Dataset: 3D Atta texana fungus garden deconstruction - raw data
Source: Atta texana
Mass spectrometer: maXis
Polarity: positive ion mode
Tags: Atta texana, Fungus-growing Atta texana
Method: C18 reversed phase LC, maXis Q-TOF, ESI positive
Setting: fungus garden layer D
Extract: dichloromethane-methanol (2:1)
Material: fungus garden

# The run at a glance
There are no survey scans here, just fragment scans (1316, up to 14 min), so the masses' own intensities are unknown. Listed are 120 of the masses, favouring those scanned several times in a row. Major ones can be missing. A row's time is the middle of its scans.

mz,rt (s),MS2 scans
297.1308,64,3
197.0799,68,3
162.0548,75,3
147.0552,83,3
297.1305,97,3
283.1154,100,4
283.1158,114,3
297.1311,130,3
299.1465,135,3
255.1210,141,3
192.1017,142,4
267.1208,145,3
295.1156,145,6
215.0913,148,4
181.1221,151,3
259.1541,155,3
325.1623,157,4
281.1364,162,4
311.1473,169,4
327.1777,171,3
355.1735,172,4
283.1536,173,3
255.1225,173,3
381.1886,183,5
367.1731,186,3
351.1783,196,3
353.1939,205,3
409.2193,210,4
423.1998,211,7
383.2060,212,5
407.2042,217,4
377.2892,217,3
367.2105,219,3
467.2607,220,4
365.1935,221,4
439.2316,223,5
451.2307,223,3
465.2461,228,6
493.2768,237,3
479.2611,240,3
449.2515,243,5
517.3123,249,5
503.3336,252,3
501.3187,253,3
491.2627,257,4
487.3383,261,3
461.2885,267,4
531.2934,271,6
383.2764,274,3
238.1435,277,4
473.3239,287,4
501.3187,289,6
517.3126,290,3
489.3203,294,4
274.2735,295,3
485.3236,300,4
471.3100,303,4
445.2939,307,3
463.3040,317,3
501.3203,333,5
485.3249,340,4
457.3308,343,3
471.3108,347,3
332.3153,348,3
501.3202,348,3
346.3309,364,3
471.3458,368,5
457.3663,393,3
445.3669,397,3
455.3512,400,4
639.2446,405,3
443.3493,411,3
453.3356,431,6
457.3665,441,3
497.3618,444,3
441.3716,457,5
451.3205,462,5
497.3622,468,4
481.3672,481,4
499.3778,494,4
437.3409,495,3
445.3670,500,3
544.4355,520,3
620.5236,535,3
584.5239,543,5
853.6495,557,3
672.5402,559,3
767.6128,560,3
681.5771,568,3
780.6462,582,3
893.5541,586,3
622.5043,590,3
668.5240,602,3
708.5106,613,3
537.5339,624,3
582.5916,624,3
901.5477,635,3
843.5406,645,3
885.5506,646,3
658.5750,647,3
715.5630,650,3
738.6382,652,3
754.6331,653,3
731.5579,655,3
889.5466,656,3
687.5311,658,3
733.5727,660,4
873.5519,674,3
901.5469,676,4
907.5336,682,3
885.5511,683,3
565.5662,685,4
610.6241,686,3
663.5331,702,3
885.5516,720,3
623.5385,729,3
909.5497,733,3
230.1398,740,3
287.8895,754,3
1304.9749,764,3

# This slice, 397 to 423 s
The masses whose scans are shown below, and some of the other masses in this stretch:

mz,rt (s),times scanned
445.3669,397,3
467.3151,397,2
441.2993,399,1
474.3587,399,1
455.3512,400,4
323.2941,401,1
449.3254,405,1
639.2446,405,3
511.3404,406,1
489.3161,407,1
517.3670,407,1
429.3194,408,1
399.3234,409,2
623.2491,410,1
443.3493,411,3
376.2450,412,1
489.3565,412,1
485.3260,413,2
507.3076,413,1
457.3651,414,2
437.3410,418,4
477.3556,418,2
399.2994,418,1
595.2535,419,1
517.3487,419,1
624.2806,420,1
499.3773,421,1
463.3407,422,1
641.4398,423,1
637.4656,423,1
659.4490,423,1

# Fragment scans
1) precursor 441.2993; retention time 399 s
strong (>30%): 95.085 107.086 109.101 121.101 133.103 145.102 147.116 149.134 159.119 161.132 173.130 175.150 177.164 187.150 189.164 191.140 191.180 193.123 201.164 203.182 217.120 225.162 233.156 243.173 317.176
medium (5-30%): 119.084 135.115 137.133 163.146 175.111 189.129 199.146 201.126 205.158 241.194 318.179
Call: Ion formula probably C28H41O4+.

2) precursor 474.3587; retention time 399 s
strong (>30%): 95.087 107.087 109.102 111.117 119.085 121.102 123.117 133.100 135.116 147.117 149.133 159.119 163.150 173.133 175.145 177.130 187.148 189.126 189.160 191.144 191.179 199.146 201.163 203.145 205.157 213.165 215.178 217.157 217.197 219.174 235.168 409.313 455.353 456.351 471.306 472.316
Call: Ion formula probably C29H48NO4+.

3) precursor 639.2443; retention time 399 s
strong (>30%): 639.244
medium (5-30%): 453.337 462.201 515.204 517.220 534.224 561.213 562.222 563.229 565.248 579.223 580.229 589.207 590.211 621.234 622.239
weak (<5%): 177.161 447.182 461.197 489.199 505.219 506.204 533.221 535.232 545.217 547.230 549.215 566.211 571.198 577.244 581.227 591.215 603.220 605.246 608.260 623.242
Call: C35H35N4O8+; most likely C35H34N4O8 as [M+H]+. No structure assigned. Class: Tetrapyrroles and derivatives.
Peak assignments: 462.201 = C26H28N3O5+ | 489.199 = C23H29N4O8+ | 506.204 = C28H30N2O7+• | 515.204 = C31H31O7+ | 533.221 = C32H29N4O4+ | 549.215 = C32H29N4O5+ loss of C3H6O3 | 561.213 = C33H29N4O5+ loss of C2H6O3 | 563.229 = C33H31N4O5+ loss of C2H4O3 | 571.198 = C34H27N4O5+ | 577.244 = C34H33N4O5+ loss of CH2O3 | 579.223 = C33H31N4O6+ loss of C2H4O2 | 580.229 = C33H32N4O6+• | 581.227 = C34H33N2O7+ loss of CH2N2O | 589.207 = C34H29N4O6+ | 621.234 = C35H33N4O7+ loss of H2O | 639.244 = C35H35N4O8+ (precursor)

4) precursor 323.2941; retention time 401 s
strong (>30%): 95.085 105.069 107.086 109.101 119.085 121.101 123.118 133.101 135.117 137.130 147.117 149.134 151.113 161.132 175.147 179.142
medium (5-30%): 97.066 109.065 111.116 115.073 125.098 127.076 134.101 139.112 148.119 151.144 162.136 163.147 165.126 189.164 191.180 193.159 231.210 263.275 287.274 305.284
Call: The ion is C21H39O2+.
Peak assignments: 95.085 = C7H11+ | 97.066 = C6H9O+ | 105.069 = C8H9+ | 107.086 = C8H11+ | 109.065 = C7H9O+ | 109.101 = C8H13+ | 119.085 = C9H11+ | 127.076 = C7H11O2+ | 139.112 = C9H15O+ | 147.117 = C11H15+ | 161.132 = C12H17+ | 179.142 = C12H19O+ | 193.159 = C13H21O+ | 287.274 = C21H35+ loss of 2 H2O | 305.284 = C21H37O+ loss of H2O

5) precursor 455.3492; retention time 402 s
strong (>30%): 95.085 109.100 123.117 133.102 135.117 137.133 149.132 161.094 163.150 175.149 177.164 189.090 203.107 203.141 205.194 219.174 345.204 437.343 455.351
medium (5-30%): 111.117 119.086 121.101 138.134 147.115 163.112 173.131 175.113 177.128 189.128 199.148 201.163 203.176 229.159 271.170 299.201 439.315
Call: The ion is C30H47O3+. This scan alone may not settle the call.
Peak assignments: 95.085 = C7H11+ | 109.100 = C8H13+ | 111.117 = C8H15+ | 119.086 = C9H11+ | 123.117 = C9H15+ | 137.133 = C10H17+ | 149.132 = C11H17+ | 163.112 = C11H15O+ | 173.131 = C13H17+ | 175.149 = C13H19+ | 177.128 = C12H17O+ | 177.164 = C13H21+ | 189.090 = C12H13O2+ | 189.128 = C13H17O+ | 199.148 = C15H19+ | 201.163 = C15H21+ | 203.107 = C13H15O2+ | 219.174 = C15H23O+ | 229.159 = C16H21O+ | 271.170 = C18H23O2+ | 299.201 = C20H27O2+ | 455.351 = C30H47O3+ (precursor)

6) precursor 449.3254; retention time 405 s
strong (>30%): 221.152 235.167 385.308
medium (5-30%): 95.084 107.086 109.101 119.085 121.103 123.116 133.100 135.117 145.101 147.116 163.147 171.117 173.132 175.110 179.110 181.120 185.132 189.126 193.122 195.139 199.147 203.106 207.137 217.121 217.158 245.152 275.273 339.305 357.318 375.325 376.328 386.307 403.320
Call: Ion formula probably C27H45O5+.
Peak assignments: 107.086 = C8H11+ | 109.101 = C8H13+ | 119.085 = C9H11+ | 123.116 = C9H15+ | 147.116 = C11H15+ | 163.147 = C12H19+ | 171.117 = C13H15+ | 173.132 = C13H17+ | 185.132 = C14H17+ | 193.122 = C12H17O2+ | 195.139 = C12H19O2+ | 203.106 = C13H15O2+ | 207.137 = C13H19O2+ | 217.121 = C14H17O2+ | 217.158 = C15H21O+ | 275.273 = C20H35+ | 339.305 = C25H39+ | 375.325 = C25H43O2+ loss of C2H2O3 | 403.320 = C26H43O3+ loss of CH2O2

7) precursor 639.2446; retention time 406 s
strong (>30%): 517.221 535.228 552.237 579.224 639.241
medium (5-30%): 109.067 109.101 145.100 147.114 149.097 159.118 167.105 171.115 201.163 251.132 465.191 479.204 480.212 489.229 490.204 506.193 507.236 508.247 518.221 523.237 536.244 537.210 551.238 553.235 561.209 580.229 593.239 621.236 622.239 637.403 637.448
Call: C35H35N4O8+; most likely C35H34N4O8 as [M+H]+. No structure assigned. Class: Tetrapyrroles and derivatives.
Peak assignments: 109.101 = C8H13+ | 167.105 = C8H13N3O+• | 201.163 = C15H21+ | 480.212 = C26H30N3O6+ | 506.193 = C27H28N3O7+ | 508.247 = C33H34NO4+ | 523.237 = C33H33NO5+• | 536.244 = C34H34NO5+ | 537.210 = C28H31N3O8+• | 552.237 = C34H34NO6+ loss of CHN3O2 | 553.235 = C33H33N2O6+ loss of C2H2N2O2 | 561.209 = C30H31N3O8+• | 579.224 = C33H31N4O6+ loss of C2H4O2 | 593.239 = C34H33N4O6+ loss of CH2O2 | 621.236 = C35H33N4O7+ loss of H2O | 622.239 = C35H34N4O7+• | 639.241 = C35H35N4O8+ (precursor)

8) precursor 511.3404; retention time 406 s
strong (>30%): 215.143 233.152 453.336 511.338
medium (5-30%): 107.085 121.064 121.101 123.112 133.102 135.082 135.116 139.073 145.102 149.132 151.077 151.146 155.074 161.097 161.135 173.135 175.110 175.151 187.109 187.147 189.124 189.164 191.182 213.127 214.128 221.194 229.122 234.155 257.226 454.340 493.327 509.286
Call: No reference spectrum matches. No formula scored well. Low-mass fragments fit 149.132 C11H17+, 107.085 C8H11+.

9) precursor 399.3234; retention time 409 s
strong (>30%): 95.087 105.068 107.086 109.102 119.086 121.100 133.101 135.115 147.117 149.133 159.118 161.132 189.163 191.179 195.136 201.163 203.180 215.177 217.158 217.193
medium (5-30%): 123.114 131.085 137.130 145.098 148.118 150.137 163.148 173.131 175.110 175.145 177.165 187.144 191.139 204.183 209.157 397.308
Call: Ion formula probably C27H43O2+.

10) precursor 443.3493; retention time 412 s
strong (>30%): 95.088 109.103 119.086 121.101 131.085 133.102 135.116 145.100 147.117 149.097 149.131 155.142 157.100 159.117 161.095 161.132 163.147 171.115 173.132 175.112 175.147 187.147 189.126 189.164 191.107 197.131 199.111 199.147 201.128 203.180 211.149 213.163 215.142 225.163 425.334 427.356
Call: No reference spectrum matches. Ranked ion formulas (unconfirmed): C29H47O3+ 0.16. Low-mass fragments fit 173.132 C13H17+, 163.147 C12H19+, 161.132 C12H17+, 159.117 C12H15+, 157.100 C12H13+, 147.117 C11H15+, 131.085 C10H11+, 119.086 C9H11+.

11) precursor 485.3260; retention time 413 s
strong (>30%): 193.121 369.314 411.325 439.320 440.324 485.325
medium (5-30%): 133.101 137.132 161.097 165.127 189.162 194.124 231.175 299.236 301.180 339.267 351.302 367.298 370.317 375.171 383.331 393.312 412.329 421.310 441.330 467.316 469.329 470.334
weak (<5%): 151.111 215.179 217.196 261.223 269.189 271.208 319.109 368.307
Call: C30H45O5+; most likely C30H44O5 as [M+H]+. No structure assigned.
Peak assignments: 137.132 = C10H17+ | 161.097 = C11H13O+ | 165.127 = C11H17O+ | 193.121 = C12H17O2+ | 215.179 = C16H23+ | 269.189 = C19H25O+ | 299.236 = C21H31O+ | 301.180 = C19H25O3+ | 339.267 = C24H35O+ | 367.298 = C26H39O+ | 369.314 = C26H41O+ | 383.331 = C27H43O+ | 411.325 = C28H43O2+ loss of C2H2O3 | 421.310 = C29H41O2+ loss of CH2O2 + H2O | 439.320 = C29H43O3+ loss of CH2O2 | 467.316 = C30H43O4+ loss of H2O | 485.325 = C30H45O5+ (precursor)
Ranked candidates for C30H44O5 [M+H]+: CC1(C(=O)O)CCC2(C)CCC3(C)C(=CC(=O)C4C5(C)CCCC(C)(C(=O)O)C5CCC43C)C2C1 0.10 | C=C(C)C1CCC2(C(=O)O)CCC3(C)C(CCC4C5(C)CC(=O)OC(=O)C(C)(C)C5CCC43C)C12 0.06 | something else 0.84

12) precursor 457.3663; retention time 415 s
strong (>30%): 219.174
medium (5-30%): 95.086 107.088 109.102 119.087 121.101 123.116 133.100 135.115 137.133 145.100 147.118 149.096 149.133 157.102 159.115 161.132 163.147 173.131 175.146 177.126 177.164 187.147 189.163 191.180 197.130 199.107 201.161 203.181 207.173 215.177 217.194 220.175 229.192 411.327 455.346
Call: The ion is C30H49O3+. This scan alone may not settle the call.
Peak assignments: 123.116 = C9H15+ | 137.133 = C10H17+ | 149.096 = C10H13O+ | 149.133 = C11H17+ | 157.102 = C12H13+ | 161.132 = C12H17+ | 163.147 = C12H19+ | 177.126 = C12H17O+ | 177.164 = C13H21+ | 187.147 = C14H19+ | 189.163 = C14H21+ | 191.180 = C14H23+ | 217.194 = C16H25+ | 219.174 = C15H23O+ | 411.327 = C28H43O2+ loss of C2H6O

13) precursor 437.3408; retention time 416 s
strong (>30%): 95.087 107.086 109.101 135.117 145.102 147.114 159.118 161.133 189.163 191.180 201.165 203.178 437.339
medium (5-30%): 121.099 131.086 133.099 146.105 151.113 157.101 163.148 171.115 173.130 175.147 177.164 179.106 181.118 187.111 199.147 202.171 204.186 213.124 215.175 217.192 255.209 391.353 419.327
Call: The ion is C30H45O2+.

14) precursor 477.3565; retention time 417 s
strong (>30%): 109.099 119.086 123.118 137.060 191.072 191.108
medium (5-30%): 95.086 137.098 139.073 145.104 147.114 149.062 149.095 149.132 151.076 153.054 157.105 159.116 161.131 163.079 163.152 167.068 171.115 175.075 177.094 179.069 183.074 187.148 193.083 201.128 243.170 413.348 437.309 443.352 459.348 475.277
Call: The ion is C29H49O5+.

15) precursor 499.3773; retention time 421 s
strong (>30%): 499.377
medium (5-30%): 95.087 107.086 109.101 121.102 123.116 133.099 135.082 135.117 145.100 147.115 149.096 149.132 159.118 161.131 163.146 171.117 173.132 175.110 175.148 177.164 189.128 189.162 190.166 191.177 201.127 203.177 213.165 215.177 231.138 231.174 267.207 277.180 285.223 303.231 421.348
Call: The ion is C32H51O4+.

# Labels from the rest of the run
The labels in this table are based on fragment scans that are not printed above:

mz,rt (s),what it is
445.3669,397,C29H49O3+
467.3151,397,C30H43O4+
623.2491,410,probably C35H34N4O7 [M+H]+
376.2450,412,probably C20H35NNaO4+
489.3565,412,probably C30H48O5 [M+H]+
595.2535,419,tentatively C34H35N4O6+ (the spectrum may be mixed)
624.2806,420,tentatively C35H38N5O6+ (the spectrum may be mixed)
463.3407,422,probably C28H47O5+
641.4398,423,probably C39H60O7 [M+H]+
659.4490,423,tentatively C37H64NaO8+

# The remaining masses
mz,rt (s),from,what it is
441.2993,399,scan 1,tentatively C28H41O4+
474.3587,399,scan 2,tentatively C29H48NO4+
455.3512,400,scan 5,probably C30H47O3+
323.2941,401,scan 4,C21H39O2+
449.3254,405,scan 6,tentatively C27H45O5+
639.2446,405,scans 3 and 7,probably C35H34N4O8 [M+H]+
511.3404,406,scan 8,unknown
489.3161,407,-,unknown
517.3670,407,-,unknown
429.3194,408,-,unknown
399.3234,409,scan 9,tentatively C27H43O2+
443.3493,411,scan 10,unknown
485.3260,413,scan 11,probably C30H44O5 [M+H]+
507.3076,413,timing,probably [M+Na]+ of the molecule that gives 485.3260 (C30H44O5)
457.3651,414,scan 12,probably C30H49O3+
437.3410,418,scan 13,probably C30H45O2+
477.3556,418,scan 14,probably C29H49O5+
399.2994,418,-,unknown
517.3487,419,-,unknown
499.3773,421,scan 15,probably C32H51O4+
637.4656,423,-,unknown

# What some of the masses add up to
- At 413 s, 2 masses probably come from one molecule, C30H44O5: 485.3260 [M+H]+ and 507.3076 [M+Na]+.